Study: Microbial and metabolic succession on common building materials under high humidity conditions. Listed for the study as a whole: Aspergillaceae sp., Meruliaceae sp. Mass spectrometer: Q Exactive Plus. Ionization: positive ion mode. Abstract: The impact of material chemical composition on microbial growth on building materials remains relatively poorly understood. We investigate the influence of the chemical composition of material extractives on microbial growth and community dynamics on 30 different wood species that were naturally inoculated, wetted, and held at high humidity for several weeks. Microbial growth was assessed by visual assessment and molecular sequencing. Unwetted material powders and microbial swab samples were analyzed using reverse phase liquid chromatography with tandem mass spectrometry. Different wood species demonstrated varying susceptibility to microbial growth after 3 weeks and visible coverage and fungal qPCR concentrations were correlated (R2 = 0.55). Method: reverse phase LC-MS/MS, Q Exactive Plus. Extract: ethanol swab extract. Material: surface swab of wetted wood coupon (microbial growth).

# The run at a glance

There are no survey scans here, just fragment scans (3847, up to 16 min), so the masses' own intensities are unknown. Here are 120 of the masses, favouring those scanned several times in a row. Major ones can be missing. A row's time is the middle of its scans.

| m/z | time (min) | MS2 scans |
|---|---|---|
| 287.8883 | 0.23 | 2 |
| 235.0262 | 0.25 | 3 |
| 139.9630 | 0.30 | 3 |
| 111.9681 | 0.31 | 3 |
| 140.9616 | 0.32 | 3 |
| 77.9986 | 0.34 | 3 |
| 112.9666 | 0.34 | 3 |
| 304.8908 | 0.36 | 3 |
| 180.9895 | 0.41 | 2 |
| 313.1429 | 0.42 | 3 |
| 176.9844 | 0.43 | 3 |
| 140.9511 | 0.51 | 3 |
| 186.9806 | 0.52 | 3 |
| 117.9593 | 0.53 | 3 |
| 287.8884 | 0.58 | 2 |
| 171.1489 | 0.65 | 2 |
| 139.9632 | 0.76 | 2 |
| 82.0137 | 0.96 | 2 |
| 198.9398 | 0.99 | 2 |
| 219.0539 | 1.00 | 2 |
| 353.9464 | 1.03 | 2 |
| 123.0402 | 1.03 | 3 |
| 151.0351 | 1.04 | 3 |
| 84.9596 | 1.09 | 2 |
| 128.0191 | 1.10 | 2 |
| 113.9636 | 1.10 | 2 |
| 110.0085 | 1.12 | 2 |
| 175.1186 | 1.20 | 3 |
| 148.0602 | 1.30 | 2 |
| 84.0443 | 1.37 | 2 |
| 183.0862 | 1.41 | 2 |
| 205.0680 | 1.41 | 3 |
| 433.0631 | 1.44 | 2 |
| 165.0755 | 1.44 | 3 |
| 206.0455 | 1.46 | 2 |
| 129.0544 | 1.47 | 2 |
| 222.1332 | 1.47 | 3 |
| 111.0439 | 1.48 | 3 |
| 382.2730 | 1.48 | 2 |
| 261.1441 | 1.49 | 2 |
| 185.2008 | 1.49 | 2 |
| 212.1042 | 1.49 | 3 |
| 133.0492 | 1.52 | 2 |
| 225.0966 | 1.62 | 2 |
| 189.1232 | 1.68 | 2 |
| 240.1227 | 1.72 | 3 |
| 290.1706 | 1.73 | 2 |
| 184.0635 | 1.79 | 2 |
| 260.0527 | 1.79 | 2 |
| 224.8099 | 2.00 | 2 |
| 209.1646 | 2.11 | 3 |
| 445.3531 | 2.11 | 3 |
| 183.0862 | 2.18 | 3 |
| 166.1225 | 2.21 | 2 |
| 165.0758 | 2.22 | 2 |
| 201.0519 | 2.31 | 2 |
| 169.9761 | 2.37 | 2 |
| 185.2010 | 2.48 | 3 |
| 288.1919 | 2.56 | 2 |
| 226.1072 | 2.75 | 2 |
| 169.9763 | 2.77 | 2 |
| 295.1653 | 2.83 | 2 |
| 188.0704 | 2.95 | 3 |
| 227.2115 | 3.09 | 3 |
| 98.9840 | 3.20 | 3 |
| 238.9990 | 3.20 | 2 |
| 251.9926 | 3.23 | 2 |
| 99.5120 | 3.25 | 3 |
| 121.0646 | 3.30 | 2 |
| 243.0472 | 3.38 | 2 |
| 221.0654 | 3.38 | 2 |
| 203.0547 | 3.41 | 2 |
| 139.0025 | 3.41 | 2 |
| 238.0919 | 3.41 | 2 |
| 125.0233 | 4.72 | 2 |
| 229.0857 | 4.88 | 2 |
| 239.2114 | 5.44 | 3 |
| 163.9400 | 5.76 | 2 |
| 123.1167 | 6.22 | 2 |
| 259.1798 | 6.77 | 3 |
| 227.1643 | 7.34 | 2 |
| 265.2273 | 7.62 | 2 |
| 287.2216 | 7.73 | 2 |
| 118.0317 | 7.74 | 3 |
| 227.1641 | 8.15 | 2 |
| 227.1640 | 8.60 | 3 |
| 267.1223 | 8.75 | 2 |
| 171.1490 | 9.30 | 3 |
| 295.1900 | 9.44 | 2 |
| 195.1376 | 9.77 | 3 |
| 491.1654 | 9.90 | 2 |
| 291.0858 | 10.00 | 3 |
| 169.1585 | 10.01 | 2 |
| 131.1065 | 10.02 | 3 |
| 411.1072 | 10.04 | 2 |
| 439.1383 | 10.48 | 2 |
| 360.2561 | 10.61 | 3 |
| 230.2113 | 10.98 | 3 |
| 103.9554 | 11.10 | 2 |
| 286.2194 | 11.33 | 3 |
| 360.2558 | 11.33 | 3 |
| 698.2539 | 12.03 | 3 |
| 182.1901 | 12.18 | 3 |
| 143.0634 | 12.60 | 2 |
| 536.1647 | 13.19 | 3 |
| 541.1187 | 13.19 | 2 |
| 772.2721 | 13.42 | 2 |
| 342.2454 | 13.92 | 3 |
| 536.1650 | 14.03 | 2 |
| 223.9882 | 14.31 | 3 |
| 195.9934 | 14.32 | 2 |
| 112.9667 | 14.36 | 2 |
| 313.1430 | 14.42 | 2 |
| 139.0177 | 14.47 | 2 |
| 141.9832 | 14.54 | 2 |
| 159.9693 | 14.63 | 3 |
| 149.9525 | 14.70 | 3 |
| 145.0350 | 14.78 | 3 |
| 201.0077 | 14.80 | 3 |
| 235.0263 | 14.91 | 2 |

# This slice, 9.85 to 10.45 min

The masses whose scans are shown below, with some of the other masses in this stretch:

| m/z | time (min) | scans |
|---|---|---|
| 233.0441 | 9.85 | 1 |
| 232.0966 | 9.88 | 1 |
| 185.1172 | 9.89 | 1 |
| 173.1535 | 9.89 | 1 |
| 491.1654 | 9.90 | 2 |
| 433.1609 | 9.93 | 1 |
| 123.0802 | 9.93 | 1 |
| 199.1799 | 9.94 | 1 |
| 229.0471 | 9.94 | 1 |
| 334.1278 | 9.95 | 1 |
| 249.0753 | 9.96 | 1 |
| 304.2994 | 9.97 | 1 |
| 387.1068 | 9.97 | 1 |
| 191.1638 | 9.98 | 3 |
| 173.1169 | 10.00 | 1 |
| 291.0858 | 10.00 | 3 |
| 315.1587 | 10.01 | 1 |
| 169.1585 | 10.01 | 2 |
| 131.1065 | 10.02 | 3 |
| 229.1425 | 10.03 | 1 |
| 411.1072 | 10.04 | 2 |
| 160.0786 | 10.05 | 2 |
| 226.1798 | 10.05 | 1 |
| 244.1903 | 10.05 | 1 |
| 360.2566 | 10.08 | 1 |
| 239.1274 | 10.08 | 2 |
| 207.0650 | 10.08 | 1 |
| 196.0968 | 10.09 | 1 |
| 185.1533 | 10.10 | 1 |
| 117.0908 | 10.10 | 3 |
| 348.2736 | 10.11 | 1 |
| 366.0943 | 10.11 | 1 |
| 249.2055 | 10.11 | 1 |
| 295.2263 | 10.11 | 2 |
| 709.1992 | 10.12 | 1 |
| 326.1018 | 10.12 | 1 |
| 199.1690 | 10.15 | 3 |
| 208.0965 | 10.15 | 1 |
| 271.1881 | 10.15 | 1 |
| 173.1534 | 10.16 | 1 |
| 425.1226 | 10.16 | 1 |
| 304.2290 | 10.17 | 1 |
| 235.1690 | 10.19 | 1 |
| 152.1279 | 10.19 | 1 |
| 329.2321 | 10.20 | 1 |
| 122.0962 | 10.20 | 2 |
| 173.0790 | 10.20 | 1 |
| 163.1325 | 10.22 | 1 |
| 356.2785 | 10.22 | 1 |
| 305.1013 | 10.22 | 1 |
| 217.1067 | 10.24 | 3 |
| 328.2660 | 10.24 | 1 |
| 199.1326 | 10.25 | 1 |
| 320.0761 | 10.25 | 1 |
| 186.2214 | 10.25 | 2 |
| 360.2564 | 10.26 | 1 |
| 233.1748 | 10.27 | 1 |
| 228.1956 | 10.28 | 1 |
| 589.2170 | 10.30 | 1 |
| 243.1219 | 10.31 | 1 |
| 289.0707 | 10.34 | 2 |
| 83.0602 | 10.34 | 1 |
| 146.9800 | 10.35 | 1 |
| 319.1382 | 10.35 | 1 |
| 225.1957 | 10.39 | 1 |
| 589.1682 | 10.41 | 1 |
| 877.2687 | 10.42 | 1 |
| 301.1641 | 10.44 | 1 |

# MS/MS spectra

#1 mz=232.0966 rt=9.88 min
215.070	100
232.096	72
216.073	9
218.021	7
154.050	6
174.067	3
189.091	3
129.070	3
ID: Best ion formula, uncertain: C13H14NO3+.
Assigned peaks:
m/z 154.050 C7H8NO3+ (C6H6 lost)
m/z 215.070 C13H11O3+ (NH3 lost)
m/z 232.096 precursor

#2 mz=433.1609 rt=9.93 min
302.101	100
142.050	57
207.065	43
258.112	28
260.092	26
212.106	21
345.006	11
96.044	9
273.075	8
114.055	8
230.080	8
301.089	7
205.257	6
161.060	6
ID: Low-mass fragments fit 142.050 C6H8NO3+, 114.055 C5H8NO2+, 96.044 C5H6NO+. Tentative formulas, best first: C21H25N2O8+ 0.13. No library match.

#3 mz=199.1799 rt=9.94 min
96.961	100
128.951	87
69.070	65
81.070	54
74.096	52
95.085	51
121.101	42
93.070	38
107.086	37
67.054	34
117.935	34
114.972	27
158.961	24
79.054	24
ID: Best ion formula, uncertain: C11H23N2O+. This spectrum alone may not be enough to confirm it.
Assigned peaks:
m/z 67.054 C5H7+
m/z 69.070 C5H9+
m/z 74.096 C4H12N+
m/z 79.054 C6H7+
m/z 81.070 C6H9+
m/z 93.070 C7H9+
m/z 95.085 C7H11+
m/z 107.086 C8H11+
m/z 121.101 C9H13+

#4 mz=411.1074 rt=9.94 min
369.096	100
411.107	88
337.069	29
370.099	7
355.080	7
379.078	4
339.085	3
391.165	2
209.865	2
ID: C22H19O8+; most likely C22H18O8 as [M+H]+. No structure assigned. Class: Coumarins and derivatives.
Structure candidates for C22H18O8 [M+H]+, most likely first:
Orlandin, COc1cc(=O)oc2c(-c3c(O)cc(C)c4c(OC)cc(=O)oc34)c(O)cc(C)c12, p=0.17
COc1cc(C)c2c(O)cc(=O)oc2c1-c1c(OC)cc(C)c2c(O)cc(=O)oc12, p=0.09
COc1cc(C)c2c(OC)cc(=O)oc2c1-c1c(O)cc(C)c2c(O)cc(=O)oc12 (in silico), p=0.04
none of these, p=0.70
Assigned peaks:
m/z 337.069 C19H13O6+ (C3H6O2 lost)
m/z 355.080 C19H15O7+ (C3H4O lost)
m/z 369.096 C20H17O7+ (C2H2O lost)
m/z 411.107 precursor

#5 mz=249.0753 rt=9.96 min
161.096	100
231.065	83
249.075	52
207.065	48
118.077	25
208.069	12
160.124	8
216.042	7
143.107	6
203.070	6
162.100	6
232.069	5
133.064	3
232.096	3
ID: The ion is C13H13O5+.
Assigned peaks:
m/z 118.077 C9H10+•
m/z 161.096 C11H13O+ (C2O4 lost)
m/z 203.070 C12H11O3+ (CH2O2 lost)
m/z 207.065 C11H11O4+ (C2H2O lost)
m/z 231.065 C13H11O4+ (H2O lost)
m/z 249.075 precursor

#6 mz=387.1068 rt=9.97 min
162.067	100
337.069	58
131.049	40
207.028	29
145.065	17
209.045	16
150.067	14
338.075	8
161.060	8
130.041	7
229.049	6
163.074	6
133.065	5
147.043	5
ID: Neutral formula C20H18O8 ([M+H]+); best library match Cleomiscosin A, SMILES COc1cc(C2Oc3c(OC)cc4ccc(=O)oc4c3OC2CO)ccc1O.
Assigned peaks:
m/z 131.049 C9H7O+
m/z 133.065 C9H9O+
m/z 145.065 C10H9O+
m/z 147.043 C9H7O2+
m/z 150.067 C9H10O2+•
m/z 161.060 C10H9O2+
m/z 162.067 C10H10O2+•
m/z 207.028 C10H7O5+
m/z 209.045 C10H9O5+
m/z 229.049 C13H9O4+
m/z 337.069 C19H13O6+

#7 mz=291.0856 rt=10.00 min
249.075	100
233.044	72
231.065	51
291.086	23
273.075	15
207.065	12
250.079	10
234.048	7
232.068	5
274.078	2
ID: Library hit: Fonsecin; C15H14O6; [M+H]+; COc1cc(O)cc2cc3c(c(O)c12)C(=O)CC(C)(O)O3. Belongs to Organoheterocyclic compounds / Naphthopyrans.
Assigned peaks:
m/z 207.065 C11H11O4+ (C4H4O2 lost)
m/z 231.065 C13H11O4+ (C2H4O2 lost)
m/z 233.044 C12H9O5+ (C3H6O lost)
m/z 249.075 C13H13O5+ (C2H2O lost)
m/z 273.075 C15H13O5+ (H2O lost)
m/z 291.086 precursor

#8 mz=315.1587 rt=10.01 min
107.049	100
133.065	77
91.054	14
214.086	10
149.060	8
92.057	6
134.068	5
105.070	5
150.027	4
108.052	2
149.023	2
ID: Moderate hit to Platyphyllonol, O=C(CCc1ccc(O)cc1)CC(O)CCc1ccc(O)cc1; C19H22O4 as [M+H]+. The formula is firmer than the structure.
Assigned peaks:
m/z 105.070 C8H9+
m/z 107.049 C7H7O+
m/z 133.065 C9H9O+

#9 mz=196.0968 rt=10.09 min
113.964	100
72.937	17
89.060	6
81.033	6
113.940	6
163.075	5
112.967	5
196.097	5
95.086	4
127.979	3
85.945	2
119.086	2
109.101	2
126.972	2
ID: Best ion formula, uncertain: C10H14NO3+. This spectrum alone may not be enough to confirm it. Much of the strong signal is not assigned to this ion.

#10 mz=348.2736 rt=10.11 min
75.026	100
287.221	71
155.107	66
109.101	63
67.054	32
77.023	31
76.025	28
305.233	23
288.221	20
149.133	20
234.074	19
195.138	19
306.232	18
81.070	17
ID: C18H38NO5+; most likely C18H34O5 as [M+NH4]+. No structure assigned. Class: Fatty Acyls.
Assigned peaks:
m/z 67.054 C5H7+
m/z 77.023 C2H5O3+
m/z 81.070 C6H9+
m/z 109.101 C8H13+
m/z 149.133 C11H17+
m/z 155.107 C9H15O2+
m/z 287.221 C16H31O4+ (C2H7NO lost)

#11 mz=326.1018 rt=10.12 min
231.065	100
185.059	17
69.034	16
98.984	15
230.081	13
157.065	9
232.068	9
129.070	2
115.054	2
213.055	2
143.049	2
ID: Best ion formula, uncertain: C18H16NO5+.
Structure candidates, most likely first:
Pestalamide A, CC(CC(=O)NC(=O)c1coc(Cc2ccccc2)cc1=O)C(=O)O as [M+H-H2O]+, p=0.12
O=C1CCC(O)=C1NC(=O)c1coc(Cc2ccccc2)cc1=O as [M+H]+ (in silico), p=0.07
none of these, p=0.81
Assigned peaks:
m/z 69.034 C4H5O+
m/z 157.065 C11H9O+
m/z 185.059 C12H9O2+
m/z 230.081 C13H12NO3+ (C5H4O2 lost)
m/z 231.065 C13H11O4+ (C5H5NO lost)

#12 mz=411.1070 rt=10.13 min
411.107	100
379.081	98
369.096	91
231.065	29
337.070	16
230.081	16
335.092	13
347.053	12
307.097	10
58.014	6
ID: C22H19O8+; most likely C22H18O8 as [M+H]+. No structure assigned.
Structure candidates for C22H18O8 [M+H]+, most likely first:
Orlandin, COc1cc(=O)oc2c(-c3c(O)cc(C)c4c(OC)cc(=O)oc34)c(O)cc(C)c12, p=0.12
COc1cc(C)c2c(O)cc(=O)oc2c1-c1c(OC)cc(C)c2c(O)cc(=O)oc12, p=0.06
none of these, p=0.82
Assigned peaks:
m/z 231.065 C13H11O4+
m/z 307.097 C19H15O4+
m/z 335.092 C20H15O5+ (C2H4O3 lost)
m/z 337.070 C19H13O6+ (C3H6O2 lost)
m/z 369.096 C20H17O7+ (C2H2O lost)
m/z 379.081 C21H15O7+ (CH4O lost)
m/z 411.107 precursor

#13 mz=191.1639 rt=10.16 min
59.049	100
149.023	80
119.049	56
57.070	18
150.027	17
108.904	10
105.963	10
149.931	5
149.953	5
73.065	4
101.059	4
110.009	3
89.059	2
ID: C10H23O3+; most likely C10H22O3 as [M+H]+. No structure assigned. Much of the strong signal is not assigned to this ion.

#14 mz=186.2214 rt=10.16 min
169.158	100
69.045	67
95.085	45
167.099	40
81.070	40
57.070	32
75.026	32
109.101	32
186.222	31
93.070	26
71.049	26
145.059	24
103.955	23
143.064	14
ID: Best ion formula, uncertain: C12H28N+. Much of the strong signal is not assigned to this ion.

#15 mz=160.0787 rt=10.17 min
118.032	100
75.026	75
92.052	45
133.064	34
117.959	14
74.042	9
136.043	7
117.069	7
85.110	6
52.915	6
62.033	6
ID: Best ion formula, uncertain: C7H14NOS+.
Assigned peaks:
m/z 75.026 C3H7S+ (C4H7NO lost)
m/z 92.052 C3H10NS+ (C4H4O lost)
m/z 118.032 C4H8NOS+ (C3H6 lost)

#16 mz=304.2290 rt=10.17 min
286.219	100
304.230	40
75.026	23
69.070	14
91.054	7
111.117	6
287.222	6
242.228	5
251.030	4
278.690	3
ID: Precursor loses H2O to 286.219. Low-mass fragments fit 111.117 C8H15+, 91.054 C7H7+, 69.070 C5H9+. Tentative formulas, best first: C16H34NO2S+ 0.38. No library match.

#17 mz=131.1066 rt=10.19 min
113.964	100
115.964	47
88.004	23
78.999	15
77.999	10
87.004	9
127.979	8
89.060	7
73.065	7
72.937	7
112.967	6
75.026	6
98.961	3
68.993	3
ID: The ion is C7H15O2+. This ion alone may not settle the call. Much of the strong signal is not assigned to this ion.

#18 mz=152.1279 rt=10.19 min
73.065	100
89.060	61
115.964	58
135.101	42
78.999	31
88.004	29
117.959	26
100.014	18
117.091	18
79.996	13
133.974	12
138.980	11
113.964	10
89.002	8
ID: Tentatively 2-(2-Ethoxyethoxy)ethanol, CCOCCOCCO (C6H14O3, [M+NH4]+).
Structure candidates for C6H14O3 [M+NH4]+, most likely first:
2-(2-Ethoxyethoxy)ethanol, CCOCCOCCO, p=0.67
none of these, p=0.33
Assigned peaks:
m/z 73.065 C4H9O+
m/z 89.060 C4H9O2+
m/z 117.091 C6H13O2+ (H2O + NH3 lost)
m/z 135.101 C6H15O3+ (NH3 lost)

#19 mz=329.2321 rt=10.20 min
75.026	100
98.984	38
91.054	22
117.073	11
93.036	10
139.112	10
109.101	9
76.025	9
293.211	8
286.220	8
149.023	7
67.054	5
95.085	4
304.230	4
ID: Best ion formula, uncertain: C18H33O5+. A better scan would help confirm this. Much of the strong signal is not assigned to this ion.

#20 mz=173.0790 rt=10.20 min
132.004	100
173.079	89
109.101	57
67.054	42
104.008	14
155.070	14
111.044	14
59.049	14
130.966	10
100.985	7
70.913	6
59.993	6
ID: Best ion formula, uncertain: C6H14NaO4+. This spectrum alone may not be enough to confirm it.

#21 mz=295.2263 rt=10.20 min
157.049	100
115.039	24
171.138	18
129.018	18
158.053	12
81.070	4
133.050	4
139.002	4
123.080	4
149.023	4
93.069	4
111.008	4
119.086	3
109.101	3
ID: The ion is C18H31O3+. A better scan would help confirm this. Much of the strong signal is not assigned to this ion.

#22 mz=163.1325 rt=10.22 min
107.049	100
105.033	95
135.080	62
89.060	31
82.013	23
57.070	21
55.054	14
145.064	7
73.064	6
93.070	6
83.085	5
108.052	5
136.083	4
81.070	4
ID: C8H19O3+; most likely C8H18O3 as [M+H]+. No structure assigned. Much of the strong signal is not assigned to this ion.

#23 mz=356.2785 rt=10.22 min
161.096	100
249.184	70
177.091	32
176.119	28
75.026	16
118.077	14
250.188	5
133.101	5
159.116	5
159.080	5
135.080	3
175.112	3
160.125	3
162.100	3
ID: Tentatively 1,4-bis(2-tert-butylperoxypropan-2-yl)benzene, CC(C)(C)OOC(C)(C)c1ccc(C(C)(C)OOC(C)(C)C)cc1 (C20H34O4, [M+NH4]+).
Structure candidates for C20H34O4 [M+NH4]+, most likely first:
1,4-bis(2-tert-butylperoxypropan-2-yl)benzene, CC(C)(C)OOC(C)(C)c1ccc(C(C)(C)OOC(C)(C)C)cc1, p=0.56
none of these, p=0.44
Assigned peaks:
m/z 118.077 C9H10+•
m/z 133.101 C10H13+
m/z 159.080 C11H11O+
m/z 159.116 C12H15+
m/z 161.096 C11H13O+
m/z 176.119 C12H16O+•
m/z 177.091 C11H13O2+

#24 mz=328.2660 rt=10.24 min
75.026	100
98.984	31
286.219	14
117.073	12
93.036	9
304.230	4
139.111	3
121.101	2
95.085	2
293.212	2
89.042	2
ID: Best ion formula, uncertain: C19H38NOS+. A better scan would help confirm this.
Assigned peaks:
m/z 75.026 C3H7S+
m/z 93.036 C3H9OS+
m/z 117.073 C6H13S+
m/z 286.219 C16H32NOS+ (C3H6 lost)

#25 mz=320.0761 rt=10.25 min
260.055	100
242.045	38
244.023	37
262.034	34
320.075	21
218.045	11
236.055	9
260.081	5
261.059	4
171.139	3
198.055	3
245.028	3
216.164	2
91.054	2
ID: Best ion formula, uncertain: C15H14NO7+.
Assigned peaks:
m/z 218.045 C11H8NO4+
m/z 236.055 C11H10NO5+ (C4H4O2 lost)
m/z 242.045 C13H8NO4+ (C2H6O3 lost)
m/z 260.055 C13H10NO5+ (C2H4O2 lost)
m/z 262.034 C12H8NO6+ (C3H6O lost)
m/z 320.075 precursor

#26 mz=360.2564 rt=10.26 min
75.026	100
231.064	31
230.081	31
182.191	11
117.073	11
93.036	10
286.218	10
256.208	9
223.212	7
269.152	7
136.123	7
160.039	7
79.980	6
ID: Best ion formula, uncertain: C19H38NO3S+. A better scan would help confirm this.
Assigned peaks:
m/z 75.026 C3H7S+
m/z 93.036 C3H9OS+
m/z 117.073 C6H13S+
m/z 286.218 C16H32NOS+ (C3H6O2 lost)

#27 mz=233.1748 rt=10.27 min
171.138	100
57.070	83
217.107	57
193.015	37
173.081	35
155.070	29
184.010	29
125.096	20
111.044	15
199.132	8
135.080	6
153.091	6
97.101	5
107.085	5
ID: C12H25O4+; most likely C12H24O4 as [M+H]+. No structure assigned.
Structure candidates for C12H24O4 [M+H]+, most likely first:
2-(2-hydroxyethoxy)ethyl octanoate, CCCCCCCC(=O)OCCOCCO, p=0.13
2-(2-hydroxyethoxy)ethyl 2-ethylhexanoate, CCCCC(CC)C(=O)OCCOCCO, p=0.04
none of these, p=0.83
Assigned peaks:
m/z 57.070 C4H9+
m/z 97.101 C7H13+
m/z 107.085 C8H11+
m/z 111.044 C6H7O2+
m/z 125.096 C8H13O+
m/z 135.080 C9H11O+
m/z 153.091 C9H13O2+
m/z 171.138 C10H19O2+ (C2H6O2 lost)
m/z 199.132 C11H19O3+

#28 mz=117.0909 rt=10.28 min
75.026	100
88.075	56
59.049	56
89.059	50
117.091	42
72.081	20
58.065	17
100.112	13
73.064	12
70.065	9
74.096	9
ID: The ion is C6H13O2+. This ion alone may not settle the call.

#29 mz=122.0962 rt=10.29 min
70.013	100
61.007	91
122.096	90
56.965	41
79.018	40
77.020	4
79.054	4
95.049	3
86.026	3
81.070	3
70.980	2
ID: Best ion formula, uncertain: C8H12N+. This ion alone may not settle the call.

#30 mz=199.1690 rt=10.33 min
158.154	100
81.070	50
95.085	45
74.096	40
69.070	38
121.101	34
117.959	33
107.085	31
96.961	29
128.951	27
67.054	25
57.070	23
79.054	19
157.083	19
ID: C12H23O2+; most likely C12H22O2 as [M+H]+. No structure assigned.
Assigned peaks:
m/z 57.070 C4H9+
m/z 67.054 C5H7+
m/z 69.070 C5H9+
m/z 79.054 C6H7+
m/z 81.070 C6H9+
m/z 95.085 C7H11+
m/z 107.085 C8H11+
m/z 121.101 C9H13+

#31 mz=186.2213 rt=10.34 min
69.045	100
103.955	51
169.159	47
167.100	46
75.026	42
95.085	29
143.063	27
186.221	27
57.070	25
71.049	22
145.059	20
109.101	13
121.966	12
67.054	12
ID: Best ion formula, uncertain: C12H28N+. A better scan would help confirm this. Much of the strong signal is not assigned to this ion.

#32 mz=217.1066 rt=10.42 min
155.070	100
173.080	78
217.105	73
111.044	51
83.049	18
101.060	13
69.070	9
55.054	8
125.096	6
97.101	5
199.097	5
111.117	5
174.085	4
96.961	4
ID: Tentatively Lactone G (AA-DEG), O=C1CCCCC(=O)OCCOCCO1 or a related isomer (C10H16O5, [M+H]+).
Structure candidates, most likely first:
Lactone G (AA-DEG), O=C1CCCCC(=O)OCCOCCO1 as [M+H]+, p=0.47
bis(2-hydroxyethyl) hexanedioate, O=C(CCCCC(=O)OCCO)OCCO as [M+H-H2O]+, p=0.07
6-[2-(2-hydroxyethoxy)ethoxy]-6-oxohexanoic acid, O=C(O)CCCCC(=O)OCCOCCO as [M+H-H2O]+, p=0.06
none of these, p=0.40
Assigned peaks:
m/z 55.054 C4H7+
m/z 69.070 C5H9+
m/z 83.049 C5H7O+
m/z 97.101 C7H13+
m/z 101.060 C5H9O2+
m/z 111.044 C6H7O2+
m/z 111.117 C8H15+
m/z 125.096 C8H13O+ (C2H4O4 lost)
m/z 155.070 C8H11O3+ (C2H6O2 lost)
m/z 173.080 C8H13O4+ (C2H4O lost)
m/z 199.097 C10H15O4+ (H2O lost)
m/z 217.105 precursor

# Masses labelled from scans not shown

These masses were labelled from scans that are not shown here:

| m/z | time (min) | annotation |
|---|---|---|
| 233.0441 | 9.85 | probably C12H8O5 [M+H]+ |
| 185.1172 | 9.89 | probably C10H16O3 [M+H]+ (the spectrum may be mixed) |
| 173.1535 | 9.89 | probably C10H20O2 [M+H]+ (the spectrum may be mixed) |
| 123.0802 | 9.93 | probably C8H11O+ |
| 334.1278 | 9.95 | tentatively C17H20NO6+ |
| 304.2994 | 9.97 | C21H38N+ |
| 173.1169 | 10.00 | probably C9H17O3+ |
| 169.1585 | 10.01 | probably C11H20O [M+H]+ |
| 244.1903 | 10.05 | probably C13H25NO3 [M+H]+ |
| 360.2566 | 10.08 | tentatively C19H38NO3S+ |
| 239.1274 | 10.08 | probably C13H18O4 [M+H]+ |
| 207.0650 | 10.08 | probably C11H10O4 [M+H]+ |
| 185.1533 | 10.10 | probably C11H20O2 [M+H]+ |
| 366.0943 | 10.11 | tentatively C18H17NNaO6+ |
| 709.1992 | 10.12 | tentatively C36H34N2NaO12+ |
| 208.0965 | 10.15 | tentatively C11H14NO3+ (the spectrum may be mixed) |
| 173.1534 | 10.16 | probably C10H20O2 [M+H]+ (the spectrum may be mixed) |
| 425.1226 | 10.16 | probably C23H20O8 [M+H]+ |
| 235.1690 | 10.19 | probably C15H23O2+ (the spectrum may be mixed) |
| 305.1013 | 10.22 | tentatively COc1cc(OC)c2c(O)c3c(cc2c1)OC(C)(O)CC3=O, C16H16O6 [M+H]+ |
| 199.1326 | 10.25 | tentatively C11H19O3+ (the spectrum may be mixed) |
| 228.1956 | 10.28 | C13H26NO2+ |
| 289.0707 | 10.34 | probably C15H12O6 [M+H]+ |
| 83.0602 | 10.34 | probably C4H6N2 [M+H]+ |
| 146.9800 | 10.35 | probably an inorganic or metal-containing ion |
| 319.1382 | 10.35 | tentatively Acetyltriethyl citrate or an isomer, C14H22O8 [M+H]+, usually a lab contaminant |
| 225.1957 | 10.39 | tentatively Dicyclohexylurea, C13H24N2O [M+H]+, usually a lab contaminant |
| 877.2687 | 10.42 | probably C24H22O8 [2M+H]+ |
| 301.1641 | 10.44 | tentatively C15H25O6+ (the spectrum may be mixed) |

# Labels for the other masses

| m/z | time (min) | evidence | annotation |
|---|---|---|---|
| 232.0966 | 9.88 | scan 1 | tentatively C13H14NO3+ |
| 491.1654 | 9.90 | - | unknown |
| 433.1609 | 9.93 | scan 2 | unknown |
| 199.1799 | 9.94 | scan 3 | tentatively C11H23N2O+ |
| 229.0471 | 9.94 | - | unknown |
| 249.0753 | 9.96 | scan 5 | C13H13O5+ |
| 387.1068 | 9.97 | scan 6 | putatively Cleomiscosin A, C20H18O8 [M+H]+ |
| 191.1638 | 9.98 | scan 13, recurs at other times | probably C10H22O3 [M+H]+ (the spectrum may be mixed) (perhaps background, or a peak's tail) |
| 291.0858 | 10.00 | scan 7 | putatively Fonsecin, C15H14O6 [M+H]+ |
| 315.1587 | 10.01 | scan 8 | tentatively Platyphyllonol or an isomer, C19H22O4 [M+H]+ |
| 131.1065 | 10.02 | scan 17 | probably C7H15O2+ (the spectrum may be mixed) |
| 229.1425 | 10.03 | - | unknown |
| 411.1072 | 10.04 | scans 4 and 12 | probably C22H18O8 [M+H]+ |
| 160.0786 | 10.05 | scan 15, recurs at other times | tentatively C7H14NOS+ (perhaps background, or a peak's tail) |
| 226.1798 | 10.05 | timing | probably [M+H-H2O]+ of the molecule that gives 244.1903 (C13H25NO3) |
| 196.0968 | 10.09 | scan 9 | tentatively C10H14NO3+ (the spectrum may be mixed) |
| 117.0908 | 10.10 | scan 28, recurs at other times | probably C6H13O2+ (perhaps background, or a peak's tail) |
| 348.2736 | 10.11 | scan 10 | probably C18H34O5 [M+NH4]+ |
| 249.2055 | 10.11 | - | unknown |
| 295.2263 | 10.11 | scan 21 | probably C18H31O3+ (the spectrum may be mixed) |
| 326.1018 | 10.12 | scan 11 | tentatively C18H16NO5+ |
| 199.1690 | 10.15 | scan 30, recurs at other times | probably C12H22O2 [M+H]+ (perhaps background, or a peak's tail) |
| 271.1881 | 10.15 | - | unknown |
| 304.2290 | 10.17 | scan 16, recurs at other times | unknown (perhaps background, or a peak's tail) |
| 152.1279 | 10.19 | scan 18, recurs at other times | tentatively 2-(2-Ethoxyethoxy)ethanol, C6H14O3 [M+NH4]+, usually a lab contaminant (perhaps background, or a peak's tail) |
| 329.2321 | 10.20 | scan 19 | tentatively C18H33O5+ (the spectrum may be mixed) |
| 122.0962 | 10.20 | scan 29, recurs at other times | tentatively C8H12N+ (perhaps background, or a peak's tail) |
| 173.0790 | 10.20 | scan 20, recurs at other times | tentatively C6H14NaO4+ (perhaps background, or a peak's tail) |
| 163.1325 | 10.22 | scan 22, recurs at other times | probably C8H18O3 [M+H]+ (the spectrum may be mixed) (perhaps background, or a peak's tail) |
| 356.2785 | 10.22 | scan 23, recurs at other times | tentatively 1,4-bis(2-tert-butylperoxypropan-2-yl)benzene, C20H34O4 [M+NH4]+, usually a lab contaminant (perhaps background, or a peak's tail) |
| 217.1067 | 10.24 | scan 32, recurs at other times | tentatively Lactone G (AA-DEG) or an isomer, C10H16O5 [M+H]+, usually a lab contaminant (perhaps background, or a peak's tail) |
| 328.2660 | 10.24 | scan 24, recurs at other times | tentatively C19H38NOS+ (perhaps background, or a peak's tail) |
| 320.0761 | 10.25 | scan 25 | tentatively C15H14NO7+ |
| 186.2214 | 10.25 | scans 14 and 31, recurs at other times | tentatively C12H28N+ (the spectrum may be mixed) (perhaps background, or a peak's tail) |
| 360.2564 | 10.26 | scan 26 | tentatively C19H38NO3S+ |
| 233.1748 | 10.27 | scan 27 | probably C12H24O4 [M+H]+ |
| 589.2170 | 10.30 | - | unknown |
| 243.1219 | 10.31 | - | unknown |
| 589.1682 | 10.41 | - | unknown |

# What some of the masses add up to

- At 10.05 min, 2 masses probably come from one molecule, C13H25NO3: 244.1903 [M+H]+ and 226.1798 [M+H-H2O]+.